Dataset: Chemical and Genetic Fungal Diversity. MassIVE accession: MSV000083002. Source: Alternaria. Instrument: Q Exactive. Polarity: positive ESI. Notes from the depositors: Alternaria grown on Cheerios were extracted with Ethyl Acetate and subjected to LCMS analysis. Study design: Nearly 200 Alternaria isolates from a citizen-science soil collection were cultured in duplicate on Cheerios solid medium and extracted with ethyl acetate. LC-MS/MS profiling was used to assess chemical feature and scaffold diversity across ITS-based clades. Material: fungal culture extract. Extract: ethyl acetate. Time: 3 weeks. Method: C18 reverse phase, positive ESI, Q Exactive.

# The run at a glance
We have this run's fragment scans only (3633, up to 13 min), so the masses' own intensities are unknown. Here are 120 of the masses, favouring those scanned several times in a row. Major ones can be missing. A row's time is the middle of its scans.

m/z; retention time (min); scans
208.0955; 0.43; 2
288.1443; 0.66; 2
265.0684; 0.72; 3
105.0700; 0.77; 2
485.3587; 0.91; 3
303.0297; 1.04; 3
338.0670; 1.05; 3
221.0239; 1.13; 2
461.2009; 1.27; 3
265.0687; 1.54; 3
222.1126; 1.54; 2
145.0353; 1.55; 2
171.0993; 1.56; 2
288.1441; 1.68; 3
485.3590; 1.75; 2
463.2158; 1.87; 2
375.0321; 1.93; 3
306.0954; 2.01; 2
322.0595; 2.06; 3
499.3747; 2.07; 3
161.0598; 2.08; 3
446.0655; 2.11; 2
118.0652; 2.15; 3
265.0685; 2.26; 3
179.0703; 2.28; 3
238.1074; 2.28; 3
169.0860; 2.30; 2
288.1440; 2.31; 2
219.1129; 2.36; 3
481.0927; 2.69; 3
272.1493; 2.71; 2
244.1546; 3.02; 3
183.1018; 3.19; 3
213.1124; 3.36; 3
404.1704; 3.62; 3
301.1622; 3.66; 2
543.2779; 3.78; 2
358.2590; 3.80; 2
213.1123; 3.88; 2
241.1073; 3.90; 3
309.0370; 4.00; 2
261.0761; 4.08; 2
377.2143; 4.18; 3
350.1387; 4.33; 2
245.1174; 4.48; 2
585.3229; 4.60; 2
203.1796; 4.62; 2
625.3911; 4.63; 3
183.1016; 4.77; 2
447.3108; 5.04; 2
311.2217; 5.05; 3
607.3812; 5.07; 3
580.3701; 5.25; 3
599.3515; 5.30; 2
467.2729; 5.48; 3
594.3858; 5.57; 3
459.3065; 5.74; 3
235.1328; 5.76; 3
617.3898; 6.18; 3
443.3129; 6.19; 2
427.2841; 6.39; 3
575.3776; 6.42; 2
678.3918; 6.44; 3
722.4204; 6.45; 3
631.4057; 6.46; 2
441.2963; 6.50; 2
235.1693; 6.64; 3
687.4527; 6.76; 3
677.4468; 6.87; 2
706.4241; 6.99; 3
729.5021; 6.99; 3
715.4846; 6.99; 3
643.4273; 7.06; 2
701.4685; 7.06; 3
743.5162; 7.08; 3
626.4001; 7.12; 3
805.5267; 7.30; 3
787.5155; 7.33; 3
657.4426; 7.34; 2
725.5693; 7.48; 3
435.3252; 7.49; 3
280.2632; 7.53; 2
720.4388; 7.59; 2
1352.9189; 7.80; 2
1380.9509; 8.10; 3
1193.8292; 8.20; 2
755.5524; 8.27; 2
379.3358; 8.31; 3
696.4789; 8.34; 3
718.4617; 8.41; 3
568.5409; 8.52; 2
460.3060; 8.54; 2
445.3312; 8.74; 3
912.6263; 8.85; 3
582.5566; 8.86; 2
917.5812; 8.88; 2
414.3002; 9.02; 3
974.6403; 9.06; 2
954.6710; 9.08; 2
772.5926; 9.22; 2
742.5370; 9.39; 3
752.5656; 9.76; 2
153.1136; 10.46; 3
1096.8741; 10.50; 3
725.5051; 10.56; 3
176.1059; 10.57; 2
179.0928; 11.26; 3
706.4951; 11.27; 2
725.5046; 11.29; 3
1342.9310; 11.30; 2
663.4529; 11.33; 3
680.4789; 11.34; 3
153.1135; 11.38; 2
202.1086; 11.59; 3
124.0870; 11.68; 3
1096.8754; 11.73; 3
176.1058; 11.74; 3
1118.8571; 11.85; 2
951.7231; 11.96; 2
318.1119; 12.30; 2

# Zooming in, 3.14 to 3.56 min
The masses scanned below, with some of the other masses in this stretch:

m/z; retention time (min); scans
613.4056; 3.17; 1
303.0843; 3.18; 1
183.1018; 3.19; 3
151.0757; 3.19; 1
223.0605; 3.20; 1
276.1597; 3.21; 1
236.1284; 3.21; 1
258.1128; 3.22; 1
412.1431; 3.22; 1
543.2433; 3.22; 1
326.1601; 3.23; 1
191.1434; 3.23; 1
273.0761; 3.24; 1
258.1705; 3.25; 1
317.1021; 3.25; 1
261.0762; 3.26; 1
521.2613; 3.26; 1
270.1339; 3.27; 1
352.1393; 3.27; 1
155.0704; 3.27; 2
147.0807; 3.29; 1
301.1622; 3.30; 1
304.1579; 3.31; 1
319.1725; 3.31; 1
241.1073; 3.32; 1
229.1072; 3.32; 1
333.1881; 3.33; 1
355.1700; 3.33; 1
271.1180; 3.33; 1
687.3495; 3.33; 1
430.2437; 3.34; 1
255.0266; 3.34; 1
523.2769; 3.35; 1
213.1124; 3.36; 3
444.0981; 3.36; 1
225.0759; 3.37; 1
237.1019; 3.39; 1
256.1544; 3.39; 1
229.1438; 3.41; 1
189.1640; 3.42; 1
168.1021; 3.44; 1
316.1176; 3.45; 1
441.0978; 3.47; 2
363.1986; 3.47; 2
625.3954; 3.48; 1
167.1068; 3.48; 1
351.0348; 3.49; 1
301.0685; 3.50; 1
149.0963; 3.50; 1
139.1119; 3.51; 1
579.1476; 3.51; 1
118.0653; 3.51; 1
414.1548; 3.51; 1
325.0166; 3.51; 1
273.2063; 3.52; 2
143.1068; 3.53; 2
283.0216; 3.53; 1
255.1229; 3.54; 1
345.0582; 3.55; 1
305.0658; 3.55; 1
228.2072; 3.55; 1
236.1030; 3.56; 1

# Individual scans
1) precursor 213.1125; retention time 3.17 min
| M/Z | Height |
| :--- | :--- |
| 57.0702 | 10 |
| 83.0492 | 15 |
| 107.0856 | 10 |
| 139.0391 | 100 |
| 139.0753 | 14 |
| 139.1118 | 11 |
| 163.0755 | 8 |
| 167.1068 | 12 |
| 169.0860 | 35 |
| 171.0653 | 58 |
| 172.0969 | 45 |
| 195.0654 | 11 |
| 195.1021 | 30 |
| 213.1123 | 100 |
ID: Likely formula C11H16O4 ([M+H]+, ion C11H17O4+).
Assigned peaks:
- m/z 213.1123 C11H17O4+ precursor
- m/z 195.1021 C11H15O3+ (H2O lost)
- m/z 171.0653 C8H11O4+ (C3H6 lost)
- m/z 169.0860 C9H13O3+ (C2H4O lost)
- m/z 167.1068 C10H15O2+ (CH2O2 lost)
- m/z 163.0755 C10H11O2+
- m/z 139.1118 C9H15O+ (C2H2O3 lost)
- m/z 139.0753 C8H11O2+ (C3H6O2 lost)
- m/z 139.0391 C7H7O3+ (C4H10O lost)
- m/z 107.0856 C8H11+ (C3H6O4 lost)
- m/z 83.0492 C5H7O+ (C6H10O3 lost)
- m/z 57.0702 C4H9+ (C7H8O4 lost)

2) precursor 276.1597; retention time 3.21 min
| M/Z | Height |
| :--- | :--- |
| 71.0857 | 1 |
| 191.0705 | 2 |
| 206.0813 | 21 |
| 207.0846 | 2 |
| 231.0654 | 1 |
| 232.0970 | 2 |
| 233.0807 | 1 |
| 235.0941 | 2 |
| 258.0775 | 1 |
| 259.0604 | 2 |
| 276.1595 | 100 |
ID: Ion formula C16H22NO3+; adduct and structure open.
Assigned peaks:
- m/z 276.1595 C16H22NO3+ precursor
- m/z 232.0970 C13H14NO3+ (C3H8 lost)
- m/z 206.0813 C11H12NO3+ (C5H10 lost)
- m/z 191.0705 C11H11O3+ (C5H11N lost)
- m/z 71.0857 C5H11+
Chance of each structure for C16H21NO3 [M+H]+:
- 0.14 3-ethyl-4-hydroxy-8-(3-methylbutoxy)-1H-quinolin-2-one, CCc1c(O)c2cccc(OCCC(C)C)c2[nH]c1=O
- 0.03 3-ethyl-4-hydroxy-6-(3-methylbutoxy)-1H-quinolin-2-one, CCc1c(O)c2cc(OCCC(C)C)ccc2[nH]c1=O
- 0.83 other

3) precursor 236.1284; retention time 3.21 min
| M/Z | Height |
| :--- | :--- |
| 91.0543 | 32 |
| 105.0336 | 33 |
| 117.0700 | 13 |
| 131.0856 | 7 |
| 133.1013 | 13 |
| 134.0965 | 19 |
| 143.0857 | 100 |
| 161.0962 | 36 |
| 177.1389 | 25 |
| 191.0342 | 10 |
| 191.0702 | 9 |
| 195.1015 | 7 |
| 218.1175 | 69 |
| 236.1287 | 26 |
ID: Ion formula C13H18NO3+; adduct and structure open.
Assigned peaks:
- m/z 236.1287 C13H18NO3+ precursor
- m/z 218.1175 C13H16NO2+ (H2O lost)
- m/z 195.1015 C11H15O3+ (C2H3N lost)
- m/z 191.0702 C11H11O3+ (C2H7N lost)
- m/z 161.0962 C11H13O+ (C2H5NO2 lost)
- m/z 143.0857 C11H11+ (C2H7NO3 lost)
- m/z 133.1013 C10H13+ (C3H5NO3 lost)
- m/z 131.0856 C10H11+ (C3H7NO3 lost)
- m/z 117.0700 C9H9+ (C4H9NO3 lost)
- m/z 105.0336 C7H5O+ (C6H13NO2 lost)
- m/z 91.0543 C7H7+ (C6H11NO3 lost)

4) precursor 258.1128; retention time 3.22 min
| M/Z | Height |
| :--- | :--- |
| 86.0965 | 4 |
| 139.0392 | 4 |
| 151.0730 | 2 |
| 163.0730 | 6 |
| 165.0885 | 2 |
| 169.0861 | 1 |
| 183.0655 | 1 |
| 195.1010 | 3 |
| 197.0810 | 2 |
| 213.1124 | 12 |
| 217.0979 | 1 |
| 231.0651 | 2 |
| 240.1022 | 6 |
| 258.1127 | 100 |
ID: Losses from the precursor: H2O to 240.1022. Fragments with one fitting formula: 139.0392 C7H7O3+, 86.0965 C5H12N+. Often a marker: 86.0965 (leucine or isoleucine immonium); isomers are possible. No formula scored well. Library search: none.

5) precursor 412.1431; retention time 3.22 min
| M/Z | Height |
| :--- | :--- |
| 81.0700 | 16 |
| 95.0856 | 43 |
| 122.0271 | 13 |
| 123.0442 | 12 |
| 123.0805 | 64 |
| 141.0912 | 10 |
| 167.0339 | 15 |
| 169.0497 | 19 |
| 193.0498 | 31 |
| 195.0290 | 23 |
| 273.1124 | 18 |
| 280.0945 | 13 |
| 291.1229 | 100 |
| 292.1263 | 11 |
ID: Likely formula C19H25NO7S ([M+H]+, ion C19H26NO7S+). Likely class: Macrolides and analogues.
Assigned peaks:
- m/z 291.1229 C16H19O5+ (C3H7NO2S lost)
- m/z 280.0945 C14H16O6+•
- m/z 273.1124 C16H17O4+ (C3H9NO3S lost)
- m/z 195.0290 C9H7O5+
- m/z 193.0498 C10H9O4+
- m/z 169.0497 C8H9O4+
- m/z 167.0339 C8H7O4+
- m/z 141.0912 C8H13O2+
- m/z 123.0805 C8H11O+
- m/z 123.0442 C7H7O2+
- m/z 122.0271 C3H8NO2S+
- m/z 95.0856 C7H11+
- m/z 81.0700 C6H9+
Chance of each structure for C19H25NO7S [M+H]+:
- 0.22 CC1CCCC(SCC(N)C(=O)O)CC(=O)c2c(O)cc(O)cc2CC(=O)O1 (in silico)
- 0.78 other

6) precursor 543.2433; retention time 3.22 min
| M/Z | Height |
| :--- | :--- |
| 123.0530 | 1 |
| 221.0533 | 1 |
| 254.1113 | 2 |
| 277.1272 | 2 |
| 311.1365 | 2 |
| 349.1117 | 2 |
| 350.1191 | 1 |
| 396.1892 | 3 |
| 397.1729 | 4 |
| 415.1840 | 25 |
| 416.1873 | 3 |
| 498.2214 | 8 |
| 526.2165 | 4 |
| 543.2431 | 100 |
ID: Likely formula C25H36N4O8 ([M+Na]+, ion C25H36N4NaO8+).
Assigned peaks:
- m/z 543.2431 C25H36N4NaO8+ precursor
- m/z 526.2165 C25H33N3NaO8+ (NH3 lost)
- m/z 498.2214 C24H33N3NaO7+ (CH3NO lost)
- m/z 396.1892 C20H27N3NaO4+ (C5H9NO4 lost)
- m/z 349.1117 C13H18N4NaO6+ (C12H18O2 lost)
- m/z 254.1113 C9H17N3NaO4+
- m/z 221.0533 C8H10N2NaO4+
- m/z 123.0530 C4H8N2NaO+
Chance of each structure for C25H36N4O8 [M+Na]+:
- 0.20 Fusaristatin F, C=C1NC(=O)C(C)C(CCC(C)C(=O)C=CC(C)=O)OC(=O)C(CCC(N)=O)NC(=O)C(C)CNC1=O
- 0.80 other

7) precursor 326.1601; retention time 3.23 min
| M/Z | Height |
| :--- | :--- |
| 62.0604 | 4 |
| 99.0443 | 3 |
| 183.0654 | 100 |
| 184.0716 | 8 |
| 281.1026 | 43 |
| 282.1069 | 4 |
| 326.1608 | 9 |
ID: Ion formula C16H24NO6+; adduct and structure open.
Assigned peaks:
- m/z 326.1608 C16H24NO6+ precursor
- m/z 281.1026 C14H17O6+ (C2H7N lost)
- m/z 183.0654 C9H11O4+ (C7H13NO2 lost)
- m/z 62.0604 C2H8NO+

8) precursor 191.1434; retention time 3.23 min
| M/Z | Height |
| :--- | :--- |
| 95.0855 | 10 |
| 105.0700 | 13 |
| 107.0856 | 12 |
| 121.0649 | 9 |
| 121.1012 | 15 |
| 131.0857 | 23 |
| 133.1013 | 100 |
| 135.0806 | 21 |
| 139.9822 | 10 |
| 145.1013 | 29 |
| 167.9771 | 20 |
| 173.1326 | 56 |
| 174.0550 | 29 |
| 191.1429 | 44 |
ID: Ion formula C13H19O+; adduct and structure open.
Assigned peaks:
- m/z 191.1429 C13H19O+ precursor
- m/z 173.1326 C13H17+ (H2O lost)
- m/z 145.1013 C11H13+ (C2H6O lost)
- m/z 135.0806 C9H11O+ (C4H8 lost)
- m/z 133.1013 C10H13+ (C3H6O lost)
- m/z 131.0857 C10H11+ (C3H8O lost)
- m/z 121.1012 C9H13+ (C4H6O lost)
- m/z 121.0649 C8H9O+ (C5H10 lost)
- m/z 107.0856 C8H11+ (C5H8O lost)
- m/z 105.0700 C8H9+ (C5H10O lost)
- m/z 95.0855 C7H11+ (C6H8O lost)

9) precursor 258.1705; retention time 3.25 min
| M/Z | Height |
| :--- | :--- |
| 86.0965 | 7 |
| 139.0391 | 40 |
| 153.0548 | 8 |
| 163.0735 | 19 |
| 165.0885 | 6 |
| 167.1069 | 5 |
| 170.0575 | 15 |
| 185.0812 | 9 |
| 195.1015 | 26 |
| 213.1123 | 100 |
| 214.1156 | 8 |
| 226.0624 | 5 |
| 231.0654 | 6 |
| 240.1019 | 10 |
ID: Ion formula C13H24NO4+; adduct and structure open.
Assigned peaks:
- m/z 213.1123 C11H17O4+ (C2H7N lost)
- m/z 195.1015 C11H15O3+
- m/z 185.0812 C9H13O4+ (C4H11N lost)
- m/z 170.0575 C8H10O4+•
- m/z 167.1069 C10H15O2+ (C3H9NO2 lost)
- m/z 139.0391 C7H7O3+
Chance of each structure for C13H20O4 [M+NH4]+:
- 0.12 diethyldiallylmalonate, C=CCC(CC=C)(C(=O)OCC)C(=O)OCC
- 0.88 other

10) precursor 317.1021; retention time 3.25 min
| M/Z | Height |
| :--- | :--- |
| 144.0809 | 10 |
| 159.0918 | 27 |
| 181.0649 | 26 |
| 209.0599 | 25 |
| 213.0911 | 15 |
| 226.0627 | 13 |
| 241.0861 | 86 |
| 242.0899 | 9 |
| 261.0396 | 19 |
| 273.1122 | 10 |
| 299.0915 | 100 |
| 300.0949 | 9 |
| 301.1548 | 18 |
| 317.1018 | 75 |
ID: Likely formula C17H16O6 ([M+H]+, ion C17H17O6+).
Assigned peaks:
- m/z 317.1018 C17H17O6+ precursor
- m/z 299.0915 C17H15O5+ (H2O lost)
- m/z 273.1122 C16H17O4+ (CO2 lost)
- m/z 261.0396 C13H9O6+ (C4H8 lost)
- m/z 241.0861 C15H13O3+ (C2H4O3 lost)
- m/z 226.0627 C14H10O3+•
- m/z 213.0911 C14H13O2+ (C3H4O4 lost)
- m/z 209.0599 C14H9O2+ (C3H8O4 lost)
- m/z 181.0649 C13H9O+ (C4H8O5 lost)

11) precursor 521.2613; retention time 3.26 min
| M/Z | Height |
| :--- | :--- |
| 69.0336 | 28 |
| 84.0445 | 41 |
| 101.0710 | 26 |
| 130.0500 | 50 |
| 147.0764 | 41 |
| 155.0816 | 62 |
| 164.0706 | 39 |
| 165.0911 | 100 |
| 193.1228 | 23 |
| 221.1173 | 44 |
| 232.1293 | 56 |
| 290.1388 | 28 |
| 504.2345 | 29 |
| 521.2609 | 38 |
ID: Comes out with scan 6, and together they fit one molecule, C25H36N4O8, as [M+Na]+ there and [M+H]+ here. [M+H]+ of C25H36N4O8; a weak lead is Fusaristatin F, C=C1NC(=O)C(C)C(CCC(C)C(=O)C=CC(C)=O)OC(=O)C(CCC(N)=O)NC(=O)C(C)CNC1=O or something close to it.
Assigned peaks:
- m/z 521.2609 C25H37N4O8+ precursor
- m/z 504.2345 C25H34N3O8+ (NH3 lost)
- m/z 290.1388 C16H20NO4+
- m/z 232.1293 C9H18N3O4+
- m/z 221.1173 C13H17O3+
- m/z 193.1228 C12H17O2+
- m/z 165.0911 C10H13O2+
- m/z 164.0706 C9H10NO2+
- m/z 155.0816 C7H11N2O2+
- m/z 147.0764 C5H11N2O3+
- m/z 130.0500 C5H8NO3+
- m/z 101.0710 C4H9N2O+
- m/z 84.0445 C4H6NO+
- m/z 69.0336 C4H5O+
Chance of each structure for C25H36N4O8 [M+H]+:
- 0.41 Fusaristatin F, C=C1NC(=O)C(C)C(CCC(C)C(=O)C=CC(C)=O)OC(=O)C(CCC(N)=O)NC(=O)C(C)CNC1=O
- 0.59 other

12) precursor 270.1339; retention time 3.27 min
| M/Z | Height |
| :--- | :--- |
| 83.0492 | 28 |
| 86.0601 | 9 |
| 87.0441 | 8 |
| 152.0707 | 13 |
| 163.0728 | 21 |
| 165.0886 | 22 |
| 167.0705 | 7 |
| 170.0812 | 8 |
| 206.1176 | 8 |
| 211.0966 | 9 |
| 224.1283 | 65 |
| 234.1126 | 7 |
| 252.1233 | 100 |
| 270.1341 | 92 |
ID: Ion formula probably C13H20NO5+.
Assigned peaks:
- m/z 270.1341 C13H20NO5+ precursor
- m/z 252.1233 C13H18NO4+ (H2O lost)
- m/z 234.1126 C13H16NO3+ (2 H2O lost)
- m/z 224.1283 C12H18NO3+ (CH2O2 lost)
- m/z 211.0966 C11H15O4+ (C2H5NO lost)
- m/z 206.1176 C12H16NO2+ (CH2O2 + H2O lost)
- m/z 170.0812 C8H12NO3+ (C5H8O2 lost)
- m/z 167.0705 C9H11O3+ (C4H9NO2 lost)
- m/z 152.0707 C8H10NO2+ (C5H10O3 lost)
- m/z 87.0441 C4H7O2+ (C9H13NO3 lost)
- m/z 86.0601 C4H8NO+ (C9H12O4 lost)
- m/z 83.0492 C5H7O+ (C8H13NO4 lost)

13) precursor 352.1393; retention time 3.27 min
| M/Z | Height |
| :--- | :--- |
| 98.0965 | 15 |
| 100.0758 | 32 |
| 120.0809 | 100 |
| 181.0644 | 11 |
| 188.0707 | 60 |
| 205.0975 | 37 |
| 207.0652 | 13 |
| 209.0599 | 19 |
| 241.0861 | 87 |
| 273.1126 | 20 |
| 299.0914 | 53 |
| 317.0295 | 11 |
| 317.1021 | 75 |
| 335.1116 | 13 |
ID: Ion formula C17H22NO7+; adduct and structure open.
Assigned peaks:
- m/z 335.1116 C17H19O7+ (NH3 lost)
- m/z 317.1021 C17H17O6+ (H2O + NH3 lost)
- m/z 299.0914 C17H15O5+ (2 H2O + NH3 lost)
- m/z 273.1126 C16H17O4+ (CH5NO3 lost)
- m/z 241.0861 C15H13O3+
- m/z 209.0599 C14H9O2+
- m/z 207.0652 C11H11O4+ (C6H11NO3 lost)
- m/z 188.0707 C11H10NO2+ (C6H12O5 lost)
- m/z 181.0644 C13H9O+

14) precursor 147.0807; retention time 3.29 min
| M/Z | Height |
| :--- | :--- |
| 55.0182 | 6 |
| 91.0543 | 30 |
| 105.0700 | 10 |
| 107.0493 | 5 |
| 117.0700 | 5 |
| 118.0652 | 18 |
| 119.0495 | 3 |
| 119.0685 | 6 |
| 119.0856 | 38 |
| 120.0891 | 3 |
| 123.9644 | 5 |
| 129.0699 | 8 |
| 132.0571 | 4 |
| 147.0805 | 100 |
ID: Ion formula C10H11O+; adduct and structure open.
Assigned peaks:
- m/z 147.0805 C10H11O+ precursor
- m/z 132.0571 C9H8O+•
- m/z 129.0699 C10H9+ (H2O lost)
- m/z 119.0856 C9H11+ (CO lost)
- m/z 119.0495 C8H7O+ (C2H4 lost)
- m/z 117.0700 C9H9+ (CH2O lost)
- m/z 107.0493 C7H7O+ (C3H4 lost)
- m/z 105.0700 C8H9+ (C2H2O lost)
- m/z 91.0543 C7H7+ (C3H4O lost)
- m/z 55.0182 C3H3O+ (C7H8 lost)

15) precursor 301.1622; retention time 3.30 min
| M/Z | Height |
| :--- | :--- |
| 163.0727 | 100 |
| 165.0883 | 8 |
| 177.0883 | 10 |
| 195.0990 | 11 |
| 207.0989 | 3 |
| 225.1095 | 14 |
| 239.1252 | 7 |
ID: Likely formula C11H20N6O4 ([M+H]+, ion C11H21N6O4+).
Assigned peaks:
- m/z 239.1252 C9H15N6O2+ (C2H6O2 lost)
- m/z 225.1095 C8H13N6O2+ (C3H8O2 lost)
- m/z 195.0990 C7H11N6O+ (C4H10O3 lost)
- m/z 165.0883 C6H9N6+ (C5H12O4 lost)
- m/z 163.0727 C6H7N6+
Chance of each structure:
- 0.18 COCNc1nc(N(CO)COC)nc(N(CO)COC)n1 as [M+H-H2O]+
- 0.07 COCNc1nc(NC(C)=O)nc(N(COC)COC)n1 as [M+H]+
- 0.06 COCN(CO)c1nc(NCO)nc(N(COC)COC)n1 as [M+H-H2O]+
- 0.04 COCNc1nc(N(C)COC)nc(N(C=O)COC)n1 as [M+H]+
- 0.65 other

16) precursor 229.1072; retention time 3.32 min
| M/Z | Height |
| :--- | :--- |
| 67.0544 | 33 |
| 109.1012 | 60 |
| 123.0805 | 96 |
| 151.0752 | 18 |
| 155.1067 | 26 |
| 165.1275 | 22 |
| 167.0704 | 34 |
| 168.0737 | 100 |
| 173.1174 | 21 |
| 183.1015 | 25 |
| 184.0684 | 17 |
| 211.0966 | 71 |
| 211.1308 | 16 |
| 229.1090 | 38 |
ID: Ion formula probably C11H17O5+.
Assigned peaks:
- m/z 229.1090 C11H17O5+ precursor
- m/z 211.0966 C11H15O4+ (H2O lost)
- m/z 183.1015 C10H15O3+ (CH2O2 lost)
- m/z 173.1174 C9H17O3+ (C2O2 lost)
- m/z 167.0704 C9H11O3+ (C2H6O2 lost)
- m/z 155.1067 C9H15O2+ (C2H2O3 lost)
- m/z 151.0752 C9H11O2+ (C2H6O3 lost)
- m/z 123.0805 C8H11O+ (C3H6O4 lost)
- m/z 109.1012 C8H13+ (C3H4O5 lost)
- m/z 67.0544 C5H7+ (C6H10O5 lost)
Chance of each structure for C11H16O5 [M+H]+:
- 0.20 COC(=O)C1(C)OC(=O)CC2(C)CCC1O2
- 0.80 other

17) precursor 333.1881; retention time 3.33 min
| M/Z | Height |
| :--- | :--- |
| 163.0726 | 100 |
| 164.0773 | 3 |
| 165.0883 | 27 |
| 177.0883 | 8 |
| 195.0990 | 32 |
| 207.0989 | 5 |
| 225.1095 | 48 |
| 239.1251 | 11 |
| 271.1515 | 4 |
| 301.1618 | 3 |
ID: Likely formula C12H24N6O5 ([M+H]+, ion C12H25N6O5+).
Assigned peaks:
- m/z 271.1515 C10H19N6O3+ (C2H6O2 lost)
- m/z 239.1251 C9H15N6O2+
- m/z 177.0883 C7H9N6+
- m/z 165.0883 C6H9N6+
- m/z 163.0726 C6H7N6+
Chance of each structure for C12H24N6O5 [M+H]+:
- 0.47 COCN(COC)c1nc(NCO)nc(N(COC)COC)n1
- 0.30 COCNc1nc(N(CO)COC)nc(N(COC)COC)n1
- 0.23 other

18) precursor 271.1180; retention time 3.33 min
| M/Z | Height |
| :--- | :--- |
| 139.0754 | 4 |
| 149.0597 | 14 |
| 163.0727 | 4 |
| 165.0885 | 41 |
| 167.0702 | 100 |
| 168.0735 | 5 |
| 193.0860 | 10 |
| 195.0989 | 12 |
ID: Likely formula C13H18O6 ([M+H]+, ion C13H19O6+). Likely class: Pyrans.
Assigned peaks:
- m/z 193.0860 C11H13O3+ (C2H6O3 lost)
- m/z 167.0702 C9H11O3+ (C4H8O3 lost)
- m/z 149.0597 C9H9O2+ (C4H10O4 lost)

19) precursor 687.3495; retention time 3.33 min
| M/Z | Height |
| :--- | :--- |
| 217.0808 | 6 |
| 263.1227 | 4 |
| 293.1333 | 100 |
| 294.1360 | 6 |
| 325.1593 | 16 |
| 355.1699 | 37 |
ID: Elutes with scan 17, and the two masses fit one molecule, C12H24N6O5, as [M+H]+ there and [2M+Na]+ here. That would make the ion C24H48N12NaO10+.
Assigned peaks:
- m/z 217.0808 C7H10N6NaO+

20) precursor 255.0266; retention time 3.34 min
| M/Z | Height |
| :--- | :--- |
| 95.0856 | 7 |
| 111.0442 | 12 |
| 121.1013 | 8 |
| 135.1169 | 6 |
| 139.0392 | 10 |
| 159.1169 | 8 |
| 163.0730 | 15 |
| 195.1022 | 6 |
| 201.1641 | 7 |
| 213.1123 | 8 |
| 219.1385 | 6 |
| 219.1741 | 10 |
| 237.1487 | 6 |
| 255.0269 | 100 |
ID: Fragments with one fitting formula: 111.0442 C6H7O2+. No formula scored well. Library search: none.

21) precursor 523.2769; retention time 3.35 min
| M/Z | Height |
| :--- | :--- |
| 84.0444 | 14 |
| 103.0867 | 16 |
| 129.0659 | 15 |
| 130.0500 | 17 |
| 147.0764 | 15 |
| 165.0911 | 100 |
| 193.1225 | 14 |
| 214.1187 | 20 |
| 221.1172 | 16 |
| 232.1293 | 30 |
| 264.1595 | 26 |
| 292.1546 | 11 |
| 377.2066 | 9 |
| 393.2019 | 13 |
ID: Likely formula C25H38N4O8 ([M+H]+, ion C25H39N4O8+).
Assigned peaks:
- m/z 393.2019 C20H29N2O6+ (C5H10N2O2 lost)
- m/z 377.2066 C20H29N2O5+ (C5H10N2O3 lost)
- m/z 292.1546 C16H22NO4+
- m/z 264.1595 C15H22NO3+
- m/z 232.1293 C9H18N3O4+
- m/z 221.1172 C13H17O3+
- m/z 214.1187 C9H16N3O3+
- m/z 193.1225 C12H17O2+
- m/z 165.0911 C10H13O2+
- m/z 147.0764 C5H11N2O3+
- m/z 130.0500 C5H8NO3+
- m/z 129.0659 C5H9N2O2+
- m/z 103.0867 C4H11N2O+
- m/z 84.0444 C4H6NO+

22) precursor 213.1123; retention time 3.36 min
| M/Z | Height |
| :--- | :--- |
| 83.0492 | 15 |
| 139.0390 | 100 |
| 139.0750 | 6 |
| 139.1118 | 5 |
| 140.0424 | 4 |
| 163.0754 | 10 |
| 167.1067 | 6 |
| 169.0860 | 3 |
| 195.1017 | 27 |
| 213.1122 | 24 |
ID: Ion formula C11H17O4+; adduct and structure open.
Assigned peaks:
- m/z 213.1122 C11H17O4+ precursor
- m/z 195.1017 C11H15O3+ (H2O lost)
- m/z 167.1067 C10H15O2+ (CH2O2 lost)
- m/z 163.0754 C10H11O2+
- m/z 139.1118 C9H15O+ (C2H2O3 lost)
- m/z 139.0750 C8H11O2+ (C3H6O2 lost)
- m/z 139.0390 C7H7O3+ (C4H10O lost)
- m/z 83.0492 C5H7O+ (C6H10O3 lost)

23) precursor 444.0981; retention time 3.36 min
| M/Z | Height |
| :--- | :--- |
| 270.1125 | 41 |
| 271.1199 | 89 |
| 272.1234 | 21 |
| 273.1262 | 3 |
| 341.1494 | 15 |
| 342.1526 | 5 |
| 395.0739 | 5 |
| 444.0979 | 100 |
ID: Likely CC(Oc1ccc2[nH]nc(C=Cc3cnn(CCO)c3)c2c1)c1c(Cl)cncc1Cl (C21H19Cl2N5O2, [M+H]+).
Assigned peaks:
- m/z 444.0979 C21H20Cl2N5O2+ precursor
- m/z 271.1199 C14H15N4O2+ (piece *Oc1ccc2[nH]nc(C=Cc3cnn(CCO)c3)c2c1)
Chance of each structure for C21H19Cl2N5O2 [M+H]+:
- 0.72 CC(Oc1ccc2[nH]nc(C=Cc3cnn(CCO)c3)c2c1)c1c(Cl)cncc1Cl
- 0.28 other

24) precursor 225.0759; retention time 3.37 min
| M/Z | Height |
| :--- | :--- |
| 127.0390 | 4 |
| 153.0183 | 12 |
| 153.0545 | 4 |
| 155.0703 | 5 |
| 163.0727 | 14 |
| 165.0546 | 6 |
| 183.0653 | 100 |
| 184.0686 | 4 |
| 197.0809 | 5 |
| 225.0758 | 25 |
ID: Likely formula C11H12O5 ([M+H]+, ion C11H13O5+).
Assigned peaks:
- m/z 225.0758 C11H13O5+ precursor
- m/z 197.0809 C10H13O4+ (CO lost)
- m/z 183.0653 C9H11O4+ (C2H2O lost)
- m/z 165.0546 C9H9O3+ (C2H4O2 lost)
- m/z 155.0703 C8H11O3+ (C3H2O2 lost)
- m/z 153.0183 C7H5O4+ (C4H8O lost)
- m/z 127.0390 C6H7O3+ (C5H6O2 lost)

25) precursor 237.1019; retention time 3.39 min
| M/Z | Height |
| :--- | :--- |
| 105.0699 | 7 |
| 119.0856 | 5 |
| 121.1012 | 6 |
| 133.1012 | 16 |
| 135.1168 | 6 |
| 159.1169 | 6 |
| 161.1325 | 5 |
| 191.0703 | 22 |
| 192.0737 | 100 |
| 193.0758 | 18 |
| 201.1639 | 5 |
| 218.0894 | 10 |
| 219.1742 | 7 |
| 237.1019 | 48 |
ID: Fragments with one fitting formula: 159.1169 C12H15+, 135.1168 C10H15+, 121.1012 C9H13+. No formula scored well. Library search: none.

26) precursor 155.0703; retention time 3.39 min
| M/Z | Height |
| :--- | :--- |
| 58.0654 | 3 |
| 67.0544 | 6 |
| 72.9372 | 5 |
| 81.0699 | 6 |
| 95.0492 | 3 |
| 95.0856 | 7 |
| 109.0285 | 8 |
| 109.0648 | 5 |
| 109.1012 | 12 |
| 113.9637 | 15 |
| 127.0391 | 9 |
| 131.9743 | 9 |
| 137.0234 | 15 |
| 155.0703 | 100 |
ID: Losses from the precursor: C2H4 to 127.0391, CH2O2 to 109.0648, C2H6O to 109.0285, C2H2O3 to 81.0699. Fragments with one fitting formula: 127.0391 C6H7O3+, 109.0648 C7H9O+, 109.0285 C6H5O2+, 95.0856 C7H11+, 95.0492 C6H7O+, 81.0699 C6H9+, 67.0544 C5H7+. No formula scored well. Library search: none.

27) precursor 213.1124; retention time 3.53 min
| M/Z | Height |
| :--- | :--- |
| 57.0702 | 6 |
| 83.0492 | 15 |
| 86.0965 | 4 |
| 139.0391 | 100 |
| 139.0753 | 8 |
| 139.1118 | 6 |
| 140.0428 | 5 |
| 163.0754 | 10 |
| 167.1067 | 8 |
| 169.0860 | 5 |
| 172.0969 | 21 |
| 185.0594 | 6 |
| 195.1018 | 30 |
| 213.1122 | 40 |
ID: Likely formula C11H16O4 ([M+H]+, ion C11H17O4+).
Assigned peaks:
- m/z 213.1122 C11H17O4+ precursor
- m/z 195.1018 C11H15O3+ (H2O lost)
- m/z 169.0860 C9H13O3+ (C2H4O lost)
- m/z 167.1067 C10H15O2+ (CH2O2 lost)
- m/z 163.0754 C10H11O2+
- m/z 139.1118 C9H15O+ (C2H2O3 lost)
- m/z 139.0753 C8H11O2+ (C3H6O2 lost)
- m/z 139.0391 C7H7O3+ (C4H10O lost)
- m/z 83.0492 C5H7O+ (C6H10O3 lost)
- m/z 57.0702 C4H9+ (C7H8O4 lost)

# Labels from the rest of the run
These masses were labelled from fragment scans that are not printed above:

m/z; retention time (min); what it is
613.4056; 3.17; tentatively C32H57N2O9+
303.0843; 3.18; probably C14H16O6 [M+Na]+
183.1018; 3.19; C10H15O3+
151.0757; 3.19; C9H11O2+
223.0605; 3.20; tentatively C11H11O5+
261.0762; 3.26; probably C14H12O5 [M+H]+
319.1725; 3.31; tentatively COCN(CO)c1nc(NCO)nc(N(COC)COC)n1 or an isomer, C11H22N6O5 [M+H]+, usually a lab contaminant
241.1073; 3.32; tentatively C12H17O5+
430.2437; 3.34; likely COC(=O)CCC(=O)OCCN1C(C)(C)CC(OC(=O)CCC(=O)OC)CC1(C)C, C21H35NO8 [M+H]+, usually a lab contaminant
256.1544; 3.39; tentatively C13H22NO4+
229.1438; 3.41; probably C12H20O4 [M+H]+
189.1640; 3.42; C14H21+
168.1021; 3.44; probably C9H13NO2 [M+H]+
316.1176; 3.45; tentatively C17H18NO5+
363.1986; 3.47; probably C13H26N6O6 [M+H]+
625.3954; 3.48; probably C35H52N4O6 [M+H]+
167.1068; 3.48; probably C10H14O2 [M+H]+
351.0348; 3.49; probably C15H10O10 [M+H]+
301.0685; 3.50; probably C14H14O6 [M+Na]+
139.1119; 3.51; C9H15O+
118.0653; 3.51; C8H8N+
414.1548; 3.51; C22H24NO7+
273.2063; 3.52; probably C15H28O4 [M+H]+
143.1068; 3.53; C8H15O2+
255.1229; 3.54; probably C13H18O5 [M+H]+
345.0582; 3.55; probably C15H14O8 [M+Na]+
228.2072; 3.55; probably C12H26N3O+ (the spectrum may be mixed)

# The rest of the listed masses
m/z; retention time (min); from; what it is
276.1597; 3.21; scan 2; C16H22NO3+
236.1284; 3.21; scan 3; C13H18NO3+
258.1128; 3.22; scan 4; unknown
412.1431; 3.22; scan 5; probably C19H25NO7S [M+H]+
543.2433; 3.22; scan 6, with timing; probably [M+Na]+ of the molecule that gives 521.2613 (tentatively Fusaristatin F or an isomer)
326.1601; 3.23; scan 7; C16H24NO6+
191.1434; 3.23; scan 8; C13H19O+
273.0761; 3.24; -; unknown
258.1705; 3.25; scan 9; C13H24NO4+
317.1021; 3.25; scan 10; probably C17H16O6 [M+H]+
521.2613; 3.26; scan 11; tentatively Fusaristatin F or an isomer, C25H36N4O8 [M+H]+
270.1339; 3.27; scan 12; tentatively C13H20NO5+
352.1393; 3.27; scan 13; C17H22NO7+
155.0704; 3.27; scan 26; unknown
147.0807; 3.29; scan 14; C10H11O+
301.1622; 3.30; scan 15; probably C11H20N6O4 [M+H]+
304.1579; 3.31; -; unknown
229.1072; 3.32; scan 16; tentatively C11H17O5+
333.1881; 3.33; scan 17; probably C12H24N6O5 [M+H]+
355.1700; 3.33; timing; probably [M+Na]+ of the molecule that gives 333.1881 (C12H24N6O5)
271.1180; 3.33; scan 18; probably C13H18O6 [M+H]+
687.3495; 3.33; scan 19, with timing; probably [2M+Na]+ of the molecule that gives 333.1881 (C12H24N6O5)
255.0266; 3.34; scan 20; unknown
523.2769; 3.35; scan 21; probably C25H38N4O8 [M+H]+
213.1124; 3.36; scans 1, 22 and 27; probably C11H16O4 [M+H]+
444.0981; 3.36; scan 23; likely CC(Oc1ccc2[nH]nc(C=Cc3cnn(CCO)c3)c2c1)c1c(Cl)cncc1Cl, C21H19Cl2N5O2 [M+H]+
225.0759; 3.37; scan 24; probably C11H12O5 [M+H]+
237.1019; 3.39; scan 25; unknown
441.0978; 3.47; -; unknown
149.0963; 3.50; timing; probably [M+H-H2O]+ of the molecule that gives 167.1068 (C10H14O2)
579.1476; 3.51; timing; probably [2M+Na]+ of the molecule that gives 301.0685 (C14H14O6)
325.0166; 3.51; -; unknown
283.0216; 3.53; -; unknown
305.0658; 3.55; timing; probably [M+H-H2O]+ of the molecule that gives 345.0582 (C15H14O8)
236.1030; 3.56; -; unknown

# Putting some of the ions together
- At 3.26 min, 2 masses probably come from one molecule, tentatively Fusaristatin F or an isomer (C25H36N4O8): 521.2613 [M+H]+ and 543.2433 [M+Na]+.
- At 3.33 min, 3 masses probably come from one molecule, C12H24N6O5: 333.1881 [M+H]+, 355.1700 [M+Na]+ and 687.3495 [2M+Na]+.
- At 3.48 min, 2 masses probably come from one molecule, C10H14O2: 167.1068 [M+H]+ and 149.0963 [M+H-H2O]+.
- At 3.50 min, 2 masses probably come from one molecule, C14H14O6: 301.0685 [M+Na]+ and 579.1476 [2M+Na]+.
- At 3.55 min, 2 masses probably come from one molecule, C15H14O8: 345.0582 [M+Na]+ and 305.0658 [M+H-H2O]+.